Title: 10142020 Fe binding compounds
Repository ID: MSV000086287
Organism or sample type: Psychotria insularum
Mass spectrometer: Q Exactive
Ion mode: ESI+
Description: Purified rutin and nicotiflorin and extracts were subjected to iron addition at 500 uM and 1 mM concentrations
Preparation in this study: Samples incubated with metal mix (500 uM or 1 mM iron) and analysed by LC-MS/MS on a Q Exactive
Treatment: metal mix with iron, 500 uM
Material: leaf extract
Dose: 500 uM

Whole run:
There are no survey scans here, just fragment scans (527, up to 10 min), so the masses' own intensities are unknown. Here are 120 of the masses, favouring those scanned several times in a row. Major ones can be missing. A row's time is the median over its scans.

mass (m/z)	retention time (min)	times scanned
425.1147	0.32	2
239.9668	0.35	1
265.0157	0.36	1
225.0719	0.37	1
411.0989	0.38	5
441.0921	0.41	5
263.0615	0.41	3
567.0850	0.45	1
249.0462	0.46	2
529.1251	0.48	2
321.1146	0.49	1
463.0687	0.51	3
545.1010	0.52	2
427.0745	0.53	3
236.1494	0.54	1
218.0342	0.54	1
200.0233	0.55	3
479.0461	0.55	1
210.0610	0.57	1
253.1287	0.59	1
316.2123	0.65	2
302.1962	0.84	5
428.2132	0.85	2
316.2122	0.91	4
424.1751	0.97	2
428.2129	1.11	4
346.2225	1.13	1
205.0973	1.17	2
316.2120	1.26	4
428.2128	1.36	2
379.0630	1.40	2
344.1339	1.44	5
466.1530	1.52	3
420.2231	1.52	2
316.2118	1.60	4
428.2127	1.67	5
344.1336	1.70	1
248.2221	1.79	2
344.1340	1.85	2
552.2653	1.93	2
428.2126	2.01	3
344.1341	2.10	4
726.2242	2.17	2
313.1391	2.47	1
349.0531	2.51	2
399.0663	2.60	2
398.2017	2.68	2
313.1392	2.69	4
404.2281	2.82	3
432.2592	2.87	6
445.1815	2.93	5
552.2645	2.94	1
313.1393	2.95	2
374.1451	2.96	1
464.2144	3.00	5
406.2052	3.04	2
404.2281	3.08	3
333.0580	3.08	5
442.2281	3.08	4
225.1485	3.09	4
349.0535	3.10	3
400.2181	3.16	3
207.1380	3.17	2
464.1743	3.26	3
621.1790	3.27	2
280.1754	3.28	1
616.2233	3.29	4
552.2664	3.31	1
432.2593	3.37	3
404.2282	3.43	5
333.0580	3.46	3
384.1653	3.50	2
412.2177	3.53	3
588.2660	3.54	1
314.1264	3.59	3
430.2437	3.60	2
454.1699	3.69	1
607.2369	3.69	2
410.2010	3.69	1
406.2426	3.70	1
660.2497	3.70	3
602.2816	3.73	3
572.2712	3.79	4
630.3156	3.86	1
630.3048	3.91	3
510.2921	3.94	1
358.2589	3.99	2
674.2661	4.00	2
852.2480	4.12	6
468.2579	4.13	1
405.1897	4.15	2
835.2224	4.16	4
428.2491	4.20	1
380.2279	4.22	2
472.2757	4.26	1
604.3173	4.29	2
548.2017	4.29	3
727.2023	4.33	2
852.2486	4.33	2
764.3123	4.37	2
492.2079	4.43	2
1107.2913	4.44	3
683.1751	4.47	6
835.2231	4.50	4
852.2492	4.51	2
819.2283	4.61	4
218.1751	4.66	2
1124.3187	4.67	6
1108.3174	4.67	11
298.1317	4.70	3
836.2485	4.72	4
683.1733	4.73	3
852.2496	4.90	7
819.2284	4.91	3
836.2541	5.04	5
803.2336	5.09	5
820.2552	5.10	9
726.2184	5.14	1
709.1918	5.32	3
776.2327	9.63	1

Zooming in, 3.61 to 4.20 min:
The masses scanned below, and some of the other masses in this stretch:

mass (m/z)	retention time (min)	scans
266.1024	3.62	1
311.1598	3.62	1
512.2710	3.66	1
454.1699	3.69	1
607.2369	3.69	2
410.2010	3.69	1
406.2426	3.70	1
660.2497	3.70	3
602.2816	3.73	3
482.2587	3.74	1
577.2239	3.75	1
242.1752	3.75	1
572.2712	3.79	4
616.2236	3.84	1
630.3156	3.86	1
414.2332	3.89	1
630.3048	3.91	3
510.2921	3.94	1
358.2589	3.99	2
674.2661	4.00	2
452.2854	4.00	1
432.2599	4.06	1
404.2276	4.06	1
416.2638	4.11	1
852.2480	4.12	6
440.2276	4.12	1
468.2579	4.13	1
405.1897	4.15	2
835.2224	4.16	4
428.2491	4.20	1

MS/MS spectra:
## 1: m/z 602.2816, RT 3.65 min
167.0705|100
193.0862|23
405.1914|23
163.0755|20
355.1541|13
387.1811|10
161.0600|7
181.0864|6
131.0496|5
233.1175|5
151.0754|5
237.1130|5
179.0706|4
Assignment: [M+NH4]+ of C28H40O13; a weak lead is COc1cc(CC(CO)C(COC2OC(CO)C(O)C(O)C2O)Cc2cc(OC)c(O)c(OC)c2)cc(OC)c1O or something close to it. (p = 0.51). Class: Lignan glycosides.
Ranked candidates for C28H40O13 [M+NH4]+: COc1cc(CC(CO)C(COC2OC(CO)C(O)C(O)C2O)Cc2cc(OC)c(O)c(OC)c2)cc(OC)c1O, p=0.23; COCC(Cc1cc(OC)c(O)c(OC)c1)C(COC1OC(CO)C(O)C(O)C1O)Cc1cc(O)c(O)c(OC)c1, p=0.04; COc1cc(CC(CO)C(CO)Cc2cc(OC)c(OC3OC(CO)C(O)C(O)C3O)c(OC)c2)cc(OC)c1O, p=0.03; none of these, p=0.70
Fragment ions: 405.1914: C22H29O7+; 237.1130: C13H17O4+; 233.1175: C14H17O3+; 193.0862: C11H13O3+; 181.0864: C10H13O3+; 179.0706: C10H11O3+; 167.0705: C9H11O3+; 163.0755: C10H11O2+; 161.0600: C10H9O2+; 151.0754: C9H11O2+; 131.0496: C9H7O+

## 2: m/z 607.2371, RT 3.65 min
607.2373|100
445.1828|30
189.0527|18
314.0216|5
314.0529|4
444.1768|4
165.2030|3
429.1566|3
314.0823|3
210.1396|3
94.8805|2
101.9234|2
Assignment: Comes out with scan 1, and the two masses fit one molecule, C28H40O13, as [M+NH4]+ there and [M+Na]+ here. From this scan alone: [M+Na]+ of C28H40O13; a weak lead is COc1cc(CC(CO)C(CO)Cc2cc(OC)c(OC3OC(CO)C(O)C(O)C3O)c(OC)c2)cc(OC)c1O or something close to it. (p = 0.50).
Ranked candidates for C28H40O13 [M+Na]+: COc1cc(CC(CO)C(CO)Cc2cc(OC)c(OC3OC(CO)C(O)C(O)C3O)c(OC)c2)cc(OC)c1O, p=0.41; COc1cc(CC(CO)C(COC2OC(CO)C(O)C(O)C2O)Cc2cc(OC)c(O)c(OC)c2)cc(OC)c1O, p=0.18; COCC(Cc1cc(OC)c(O)c(OC)c1)C(COC1OC(CO)C(O)C(O)C1O)Cc1cc(O)c(O)c(OC)c1, p=0.03; none of these, p=0.38
Fragment ions: 607.2373: C28H40NaO13+ precursor; 445.1828: C22H30NaO8+; 444.1768: C22H29NaO8+•; 189.0527: C9H10NaO3+

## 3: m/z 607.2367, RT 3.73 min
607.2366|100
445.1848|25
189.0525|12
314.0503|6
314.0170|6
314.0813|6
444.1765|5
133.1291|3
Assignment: Comes out with scan 1, and the two masses fit one molecule, C28H40O13, as [M+NH4]+ there and [M+Na]+ here. Going by this scan only: [M+Na]+ of C28H40O13; a weak lead is COc1cc(CC(CO)C(CO)Cc2cc(OC)c(OC3OC(CO)C(O)C(O)C3O)c(OC)c2)cc(OC)c1O or something close to it. (p = 0.50).
Ranked candidates for C28H40O13 [M+Na]+: COc1cc(CC(CO)C(CO)Cc2cc(OC)c(OC3OC(CO)C(O)C(O)C3O)c(OC)c2)cc(OC)c1O, p=0.41; COc1cc(CC(CO)C(COC2OC(CO)C(O)C(O)C2O)Cc2cc(OC)c(O)c(OC)c2)cc(OC)c1O, p=0.18; COCC(Cc1cc(OC)c(O)c(OC)c1)C(COC1OC(CO)C(O)C(O)C1O)Cc1cc(O)c(O)c(OC)c1, p=0.03; none of these, p=0.38
Fragment ions: 607.2366: C28H40NaO13+ precursor; 445.1848: C22H30NaO8+; 444.1765: C22H29NaO8+•; 189.0525: C9H10NaO3+

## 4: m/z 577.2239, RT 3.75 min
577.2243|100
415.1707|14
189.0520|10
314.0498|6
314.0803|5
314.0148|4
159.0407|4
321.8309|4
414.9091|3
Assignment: Ion formula C27H38NaO12+; adduct and structure open. Another ion of the same compound would help confirm this.

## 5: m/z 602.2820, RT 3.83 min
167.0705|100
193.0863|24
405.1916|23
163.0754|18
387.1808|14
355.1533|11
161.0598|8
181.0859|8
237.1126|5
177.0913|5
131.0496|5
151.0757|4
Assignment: [M+NH4]+ of C28H40O13; a weak lead is COc1cc(CC(CO)C(COC2OC(CO)C(O)C(O)C2O)Cc2cc(OC)c(O)c(OC)c2)cc(OC)c1O or something close to it. (p = 0.51).
Ranked candidates for C28H40O13 [M+NH4]+: COc1cc(CC(CO)C(COC2OC(CO)C(O)C(O)C2O)Cc2cc(OC)c(O)c(OC)c2)cc(OC)c1O, p=0.23; COCC(Cc1cc(OC)c(O)c(OC)c1)C(COC1OC(CO)C(O)C(O)C1O)Cc1cc(O)c(O)c(OC)c1, p=0.04; COc1cc(CC(CO)C(CO)Cc2cc(OC)c(OC3OC(CO)C(O)C(O)C3O)c(OC)c2)cc(OC)c1O, p=0.03; none of these, p=0.70
Fragment ions: 405.1916: C22H29O7+; 237.1126: C13H17O4+; 193.0863: C11H13O3+; 181.0859: C10H13O3+; 177.0913: C11H13O2+; 167.0705: C9H11O3+; 163.0754: C10H11O2+; 161.0598: C10H9O2+; 151.0757: C9H11O2+; 131.0496: C9H7O+

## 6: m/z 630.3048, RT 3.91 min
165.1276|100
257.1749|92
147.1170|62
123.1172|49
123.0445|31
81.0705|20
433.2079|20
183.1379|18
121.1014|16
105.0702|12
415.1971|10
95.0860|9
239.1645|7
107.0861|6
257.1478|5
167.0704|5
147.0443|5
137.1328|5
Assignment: By mass alone: 147.1170 C11H15+, 123.1172 C9H15+, 123.0445 C7H7O2+, 121.1014 C9H13+, 107.0861 C8H11+, 105.0702 C8H9+, 95.0860 C7H11+, 81.0705 C6H9+. Ranked ion formulas (unconfirmed): C30H49NO11P+, score 0.44. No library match.

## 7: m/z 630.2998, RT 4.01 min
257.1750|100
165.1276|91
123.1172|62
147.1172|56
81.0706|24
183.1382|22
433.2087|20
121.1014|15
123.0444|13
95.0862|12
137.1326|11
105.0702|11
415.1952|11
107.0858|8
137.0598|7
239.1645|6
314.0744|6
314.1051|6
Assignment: By mass alone: 147.1172 C11H15+, 137.1326 C10H17+, 123.1172 C9H15+, 121.1014 C9H13+, 107.0858 C8H11+, 105.0702 C8H9+, 95.0862 C7H11+, 81.0706 C6H9+. No confident formula. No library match.

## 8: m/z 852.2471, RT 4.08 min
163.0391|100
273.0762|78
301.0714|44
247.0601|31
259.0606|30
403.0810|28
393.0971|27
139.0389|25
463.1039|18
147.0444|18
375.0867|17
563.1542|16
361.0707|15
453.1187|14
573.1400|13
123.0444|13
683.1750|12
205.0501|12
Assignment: Likely formula C45H38O16 ([M+NH4]+, ion C45H42NO16+). (p = 0.96). Class: Flavonoids.
Ranked candidates for C45H38O16 [M+NH4]+: Fisetinidol-(4beta->8)-catechin-(6->4beta)-ent-fisetinidol, Oc1ccc2c(c1)OC(c1ccc(O)c(O)c1)C(O)C2c1c(O)c2c(c(C3c4ccc(O)cc4OC(c4ccc(O)c(O)c4)C3O)c1O)OC(c1ccc(O)c(O)c1)C(O)C2, p=0.19; Oc1ccc(C2c3c(O)c(C4c5ccc(O)cc5OC(c5ccc(O)c(O)c5)C4O)c4c(c3OC(c3ccc(O)c(O)c3)C2O)CC(O)C(c2ccc(O)c(O)c2)O4)c(O)c1, p=0.10; Oc1ccc(C2c3c4c(c(O)c(C5c6ccc(O)cc6OC(c6ccc(O)c(O)c6)C5O)c3OC(c3ccc(O)c(O)c3)C2O)CC(O)C(c2ccc(O)c(O)c2)O4)c(O)c1, p=0.03; none of these, p=0.68
Fragment ions: 683.1750: C37H31O13+; 573.1400: C31H25O11+; 563.1542: C30H27O11+; 463.1039: C25H19O9+; 453.1187: C24H21O9+; 403.0810: C23H15O7+; 393.0971: C22H17O7+; 375.0867: C22H15O6+; 361.0707: C21H13O6+; 301.0714: C16H13O6+; 273.0762: C15H13O5+; 259.0606: C14H11O5+; 247.0601: C13H11O5+; 205.0501: C11H9O4+; 163.0391: C9H7O3+; 147.0444: C9H7O2+; 139.0389: C7H7O3+; 123.0444: C7H7O2+

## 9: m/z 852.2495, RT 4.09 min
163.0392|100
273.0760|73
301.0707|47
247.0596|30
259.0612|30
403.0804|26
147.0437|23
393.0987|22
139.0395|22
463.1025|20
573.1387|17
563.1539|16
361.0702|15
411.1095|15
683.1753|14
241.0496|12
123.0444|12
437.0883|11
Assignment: Likely formula C45H38O16 ([M+NH4]+, ion C45H42NO16+). (p = 0.97). Class: Flavonoids.
Ranked candidates for C45H38O16 [M+NH4]+: Fisetinidol-(4beta->8)-catechin-(6->4beta)-ent-fisetinidol, Oc1ccc2c(c1)OC(c1ccc(O)c(O)c1)C(O)C2c1c(O)c2c(c(C3c4ccc(O)cc4OC(c4ccc(O)c(O)c4)C3O)c1O)OC(c1ccc(O)c(O)c1)C(O)C2, p=0.19; Oc1ccc(C2c3c(O)c(C4c5ccc(O)cc5OC(c5ccc(O)c(O)c5)C4O)c4c(c3OC(c3ccc(O)c(O)c3)C2O)CC(O)C(c2ccc(O)c(O)c2)O4)c(O)c1, p=0.10; Oc1ccc(C2c3c4c(c(O)c(C5c6ccc(O)cc6OC(c6ccc(O)c(O)c6)C5O)c3OC(c3ccc(O)c(O)c3)C2O)CC(O)C(c2ccc(O)c(O)c2)O4)c(O)c1, p=0.03; none of these, p=0.68
Fragment ions: 683.1753: C37H31O13+; 573.1387: C31H25O11+; 463.1025: C25H19O9+; 437.0883: C23H17O9+; 411.1095: C22H19O8+; 403.0804: C23H15O7+; 393.0987: C22H17O7+; 361.0702: C21H13O6+; 301.0707: C16H13O6+; 273.0760: C15H13O5+; 259.0612: C14H11O5+; 247.0596: C13H11O5+; 241.0496: C14H9O4+; 163.0392: C9H7O3+; 147.0437: C9H7O2+; 139.0395: C7H7O3+; 123.0444: C7H7O2+

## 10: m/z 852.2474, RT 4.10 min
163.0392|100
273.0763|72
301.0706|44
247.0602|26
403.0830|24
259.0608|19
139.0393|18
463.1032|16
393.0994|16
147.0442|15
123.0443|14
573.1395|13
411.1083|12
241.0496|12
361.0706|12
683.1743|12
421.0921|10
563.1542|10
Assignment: Likely formula C45H38O16 ([M+NH4]+, ion C45H42NO16+). (p = 0.97). Class: Flavonoids.
Ranked candidates for C45H38O16 [M+NH4]+: Fisetinidol-(4beta->8)-catechin-(6->4beta)-ent-fisetinidol, Oc1ccc2c(c1)OC(c1ccc(O)c(O)c1)C(O)C2c1c(O)c2c(c(C3c4ccc(O)cc4OC(c4ccc(O)c(O)c4)C3O)c1O)OC(c1ccc(O)c(O)c1)C(O)C2, p=0.19; Oc1ccc(C2c3c(O)c(C4c5ccc(O)cc5OC(c5ccc(O)c(O)c5)C4O)c4c(c3OC(c3ccc(O)c(O)c3)C2O)CC(O)C(c2ccc(O)c(O)c2)O4)c(O)c1, p=0.10; Oc1ccc(C2c3c4c(c(O)c(C5c6ccc(O)cc6OC(c6ccc(O)c(O)c6)C5O)c3OC(c3ccc(O)c(O)c3)C2O)CC(O)C(c2ccc(O)c(O)c2)O4)c(O)c1, p=0.03; none of these, p=0.68
Fragment ions: 573.1395: C31H25O11+; 563.1542: C30H27O11+; 463.1032: C25H19O9+; 421.0921: C23H17O8+; 411.1083: C22H19O8+; 403.0830: C23H15O7+; 393.0994: C22H17O7+; 361.0706: C21H13O6+; 301.0706: C16H13O6+; 273.0763: C15H13O5+; 259.0608: C14H11O5+; 247.0602: C13H11O5+; 241.0496: C14H9O4+; 163.0392: C9H7O3+; 147.0442: C9H7O2+; 139.0393: C7H7O3+; 123.0443: C7H7O2+

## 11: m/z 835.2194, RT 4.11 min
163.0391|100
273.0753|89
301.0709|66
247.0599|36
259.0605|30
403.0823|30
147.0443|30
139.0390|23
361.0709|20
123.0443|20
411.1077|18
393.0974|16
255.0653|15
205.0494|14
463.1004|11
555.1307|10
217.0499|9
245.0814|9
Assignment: Appears at about the same time as scan 8, and together they fit one molecule, C45H38O16, as [M+NH4]+ there and [M+H]+ here. That would make the ion C45H39O16+.
Ranked candidates for C45H38O16 [M+H]+: Fisetinidol-(4beta->8)-catechin-(6->4beta)-ent-fisetinidol, Oc1ccc2c(c1)OC(c1ccc(O)c(O)c1)C(O)C2c1c(O)c2c(c(C3c4ccc(O)cc4OC(c4ccc(O)c(O)c4)C3O)c1O)OC(c1ccc(O)c(O)c1)C(O)C2, p=0.14; Oc1ccc(C2c3c(O)c(C4c5ccc(O)cc5OC(c5ccc(O)c(O)c5)C4O)c4c(c3OC(c3ccc(O)c(O)c3)C2O)CC(O)C(c2ccc(O)c(O)c2)O4)c(O)c1, p=0.07; Oc1ccc(C2c3c4c(c(O)c(C5c6ccc(O)cc6OC(c6ccc(O)c(O)c6)C5O)c3OC(c3ccc(O)c(O)c3)C2O)CC(O)C(c2ccc(O)c(O)c2)O4)c(O)c1, p=0.04; none of these, p=0.75
Fragment ions: 555.1307: C31H23O10+; 411.1077: C22H19O8+; 403.0823: C23H15O7+; 393.0974: C22H17O7+; 361.0709: C21H13O6+; 301.0709: C16H13O6+; 273.0753: C15H13O5+; 259.0605: C14H11O5+; 255.0653: C15H11O4+; 247.0599: C13H11O5+; 245.0814: C14H13O4+; 217.0499: C12H9O4+; 205.0494: C11H9O4+; 163.0391: C9H7O3+; 147.0443: C9H7O2+; 139.0390: C7H7O3+; 123.0443: C7H7O2+

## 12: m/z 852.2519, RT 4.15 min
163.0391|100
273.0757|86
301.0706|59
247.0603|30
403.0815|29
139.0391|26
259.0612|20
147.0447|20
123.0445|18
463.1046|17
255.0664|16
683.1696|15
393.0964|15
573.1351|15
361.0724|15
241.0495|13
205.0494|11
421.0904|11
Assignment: Likely formula C45H38O16 ([M+NH4]+, ion C45H42NO16+). (p = 0.97). Class: Flavonoids.
Ranked candidates for C45H38O16 [M+NH4]+: Fisetinidol-(4beta->8)-catechin-(6->4beta)-ent-fisetinidol, Oc1ccc2c(c1)OC(c1ccc(O)c(O)c1)C(O)C2c1c(O)c2c(c(C3c4ccc(O)cc4OC(c4ccc(O)c(O)c4)C3O)c1O)OC(c1ccc(O)c(O)c1)C(O)C2, p=0.19; Oc1ccc(C2c3c(O)c(C4c5ccc(O)cc5OC(c5ccc(O)c(O)c5)C4O)c4c(c3OC(c3ccc(O)c(O)c3)C2O)CC(O)C(c2ccc(O)c(O)c2)O4)c(O)c1, p=0.10; Oc1ccc(C2c3c4c(c(O)c(C5c6ccc(O)cc6OC(c6ccc(O)c(O)c6)C5O)c3OC(c3ccc(O)c(O)c3)C2O)CC(O)C(c2ccc(O)c(O)c2)O4)c(O)c1, p=0.03; none of these, p=0.68
Fragment ions: 573.1351: C23H27NO16+•; 463.1046: C25H19O9+; 403.0815: C23H15O7+; 393.0964: C22H17O7+; 361.0724: C21H13O6+; 301.0706: C16H13O6+; 273.0757: C15H13O5+; 259.0612: C14H11O5+; 255.0664: C15H11O4+; 247.0603: C13H11O5+; 241.0495: C14H9O4+; 205.0494: C11H9O4+; 163.0391: C9H7O3+; 147.0447: C9H7O2+; 139.0391: C7H7O3+; 123.0445: C7H7O2+

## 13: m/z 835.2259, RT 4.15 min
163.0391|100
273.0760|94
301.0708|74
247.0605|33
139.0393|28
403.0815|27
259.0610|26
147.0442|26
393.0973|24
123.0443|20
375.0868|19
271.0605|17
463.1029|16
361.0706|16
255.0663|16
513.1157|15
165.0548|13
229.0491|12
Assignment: Comes out with scan 8, and together they fit one molecule, C45H38O16, as [M+NH4]+ there and [M+H]+ here. The ion is then C45H39O16+.
Ranked candidates for C45H38O16 [M+H]+: Fisetinidol-(4beta->8)-catechin-(6->4beta)-ent-fisetinidol, Oc1ccc2c(c1)OC(c1ccc(O)c(O)c1)C(O)C2c1c(O)c2c(c(C3c4ccc(O)cc4OC(c4ccc(O)c(O)c4)C3O)c1O)OC(c1ccc(O)c(O)c1)C(O)C2, p=0.14; Oc1ccc(C2c3c(O)c(C4c5ccc(O)cc5OC(c5ccc(O)c(O)c5)C4O)c4c(c3OC(c3ccc(O)c(O)c3)C2O)CC(O)C(c2ccc(O)c(O)c2)O4)c(O)c1, p=0.07; Oc1ccc(C2c3c4c(c(O)c(C5c6ccc(O)cc6OC(c6ccc(O)c(O)c6)C5O)c3OC(c3ccc(O)c(O)c3)C2O)CC(O)C(c2ccc(O)c(O)c2)O4)c(O)c1, p=0.04; none of these, p=0.75
Fragment ions: 463.1029: C25H19O9+; 403.0815: C23H15O7+; 393.0973: C22H17O7+; 375.0868: C22H15O6+; 361.0706: C21H13O6+; 301.0708: C16H13O6+; 273.0760: C15H13O5+; 271.0605: C15H11O5+; 259.0610: C14H11O5+; 255.0663: C15H11O4+; 247.0605: C13H11O5+; 229.0491: C13H9O4+; 165.0548: C9H9O3+; 163.0391: C9H7O3+; 147.0442: C9H7O2+; 139.0393: C7H7O3+; 123.0443: C7H7O2+

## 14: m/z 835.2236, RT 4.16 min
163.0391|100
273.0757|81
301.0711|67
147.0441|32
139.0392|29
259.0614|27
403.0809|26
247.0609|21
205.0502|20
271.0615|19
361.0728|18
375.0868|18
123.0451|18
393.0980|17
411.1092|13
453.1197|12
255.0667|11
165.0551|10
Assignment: Elutes with scan 8, and together they fit one molecule, C45H38O16, as [M+NH4]+ there and [M+H]+ here. So this ion is probably C45H39O16+.
Ranked candidates for C45H38O16 [M+H]+: Fisetinidol-(4beta->8)-catechin-(6->4beta)-ent-fisetinidol, Oc1ccc2c(c1)OC(c1ccc(O)c(O)c1)C(O)C2c1c(O)c2c(c(C3c4ccc(O)cc4OC(c4ccc(O)c(O)c4)C3O)c1O)OC(c1ccc(O)c(O)c1)C(O)C2, p=0.14; Oc1ccc(C2c3c(O)c(C4c5ccc(O)cc5OC(c5ccc(O)c(O)c5)C4O)c4c(c3OC(c3ccc(O)c(O)c3)C2O)CC(O)C(c2ccc(O)c(O)c2)O4)c(O)c1, p=0.07; Oc1ccc(C2c3c4c(c(O)c(C5c6ccc(O)cc6OC(c6ccc(O)c(O)c6)C5O)c3OC(c3ccc(O)c(O)c3)C2O)CC(O)C(c2ccc(O)c(O)c2)O4)c(O)c1, p=0.04; none of these, p=0.75
Fragment ions: 453.1197: C24H21O9+; 411.1092: C22H19O8+; 403.0809: C23H15O7+; 393.0980: C22H17O7+; 375.0868: C22H15O6+; 361.0728: C21H13O6+; 301.0711: C16H13O6+; 273.0757: C15H13O5+; 271.0615: C15H11O5+; 259.0614: C14H11O5+; 255.0667: C15H11O4+; 247.0609: C13H11O5+; 205.0502: C11H9O4+; 165.0551: C9H9O3+; 163.0391: C9H7O3+; 147.0441: C9H7O2+; 139.0392: C7H7O3+; 123.0451: C7H7O2+

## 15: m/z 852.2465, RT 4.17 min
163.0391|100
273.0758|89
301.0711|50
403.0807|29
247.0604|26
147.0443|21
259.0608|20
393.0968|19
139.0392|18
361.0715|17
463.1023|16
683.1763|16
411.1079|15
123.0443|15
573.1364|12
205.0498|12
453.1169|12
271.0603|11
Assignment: Likely formula C45H38O16 ([M+NH4]+, ion C45H42NO16+). (p = 0.97). Class: Flavonoids.
Ranked candidates for C45H38O16 [M+NH4]+: Fisetinidol-(4beta->8)-catechin-(6->4beta)-ent-fisetinidol, Oc1ccc2c(c1)OC(c1ccc(O)c(O)c1)C(O)C2c1c(O)c2c(c(C3c4ccc(O)cc4OC(c4ccc(O)c(O)c4)C3O)c1O)OC(c1ccc(O)c(O)c1)C(O)C2, p=0.19; Oc1ccc(C2c3c(O)c(C4c5ccc(O)cc5OC(c5ccc(O)c(O)c5)C4O)c4c(c3OC(c3ccc(O)c(O)c3)C2O)CC(O)C(c2ccc(O)c(O)c2)O4)c(O)c1, p=0.10; Oc1ccc(C2c3c4c(c(O)c(C5c6ccc(O)cc6OC(c6ccc(O)c(O)c6)C5O)c3OC(c3ccc(O)c(O)c3)C2O)CC(O)C(c2ccc(O)c(O)c2)O4)c(O)c1, p=0.03; none of these, p=0.68
Fragment ions: 683.1763: C37H31O13+; 573.1364: C23H27NO16+•; 463.1023: C25H19O9+; 411.1079: C22H19O8+; 403.0807: C23H15O7+; 393.0968: C22H17O7+; 361.0715: C21H13O6+; 301.0711: C16H13O6+; 273.0758: C15H13O5+; 271.0603: C15H11O5+; 259.0608: C14H11O5+; 247.0604: C13H11O5+; 205.0498: C11H9O4+; 163.0391: C9H7O3+; 147.0443: C9H7O2+; 139.0392: C7H7O3+; 123.0443: C7H7O2+

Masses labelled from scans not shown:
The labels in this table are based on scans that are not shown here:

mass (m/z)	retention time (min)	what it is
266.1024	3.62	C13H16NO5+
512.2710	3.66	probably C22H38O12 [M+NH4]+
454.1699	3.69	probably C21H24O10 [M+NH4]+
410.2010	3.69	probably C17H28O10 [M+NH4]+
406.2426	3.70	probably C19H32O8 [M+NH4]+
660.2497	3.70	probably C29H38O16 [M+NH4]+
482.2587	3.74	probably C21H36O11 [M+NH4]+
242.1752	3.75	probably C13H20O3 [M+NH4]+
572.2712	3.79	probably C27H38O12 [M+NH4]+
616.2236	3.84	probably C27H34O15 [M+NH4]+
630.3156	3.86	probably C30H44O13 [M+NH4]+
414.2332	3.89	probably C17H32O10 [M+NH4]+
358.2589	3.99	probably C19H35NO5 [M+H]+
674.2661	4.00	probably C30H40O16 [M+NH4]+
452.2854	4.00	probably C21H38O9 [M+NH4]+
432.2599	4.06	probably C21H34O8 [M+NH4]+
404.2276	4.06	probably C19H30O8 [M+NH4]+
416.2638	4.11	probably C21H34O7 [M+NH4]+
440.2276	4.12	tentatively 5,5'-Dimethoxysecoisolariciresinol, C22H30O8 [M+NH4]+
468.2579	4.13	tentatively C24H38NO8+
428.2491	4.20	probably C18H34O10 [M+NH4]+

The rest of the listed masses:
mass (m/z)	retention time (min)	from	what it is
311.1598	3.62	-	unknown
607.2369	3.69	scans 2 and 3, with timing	tentatively COc1cc(CC(CO)C(CO)Cc2cc(OC)c(OC3OC(CO)C(O)C(O)C3O)c(OC)c2)cc(OC)c1O or an isomer, C28H40O13 [M+Na]+, though it may just be [M+Na]+ of the molecule that gives 602.2816 (C28H40O13)
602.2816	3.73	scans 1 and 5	tentatively COc1cc(CC(CO)C(COC2OC(CO)C(O)C(O)C2O)Cc2cc(OC)c(O)c(OC)c2)cc(OC)c1O or an isomer, C28H40O13 [M+NH4]+
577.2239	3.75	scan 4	probably C27H38NaO12+
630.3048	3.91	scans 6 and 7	unknown
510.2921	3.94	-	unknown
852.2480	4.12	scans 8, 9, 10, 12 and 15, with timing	probably [M+NH4]+ of the molecule that gives 835.2224 (C45H38O16)
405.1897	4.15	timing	probably [M+H-H2O]+ of the molecule that gives 440.2276 (tentatively 5,5'-Dimethoxysecoisolariciresinol)
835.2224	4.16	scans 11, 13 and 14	probably C45H38O16 [M+H]+

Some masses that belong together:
- At 4.12 min, 2 masses probably come from one molecule, tentatively 5,5'-Dimethoxysecoisolariciresinol (C22H30O8): 440.2276 [M+NH4]+ and 405.1897 [M+H-H2O]+.
- At 4.16 min, 2 masses probably come from one molecule, C45H38O16: 835.2224 [M+H]+ and 852.2480 [M+NH4]+.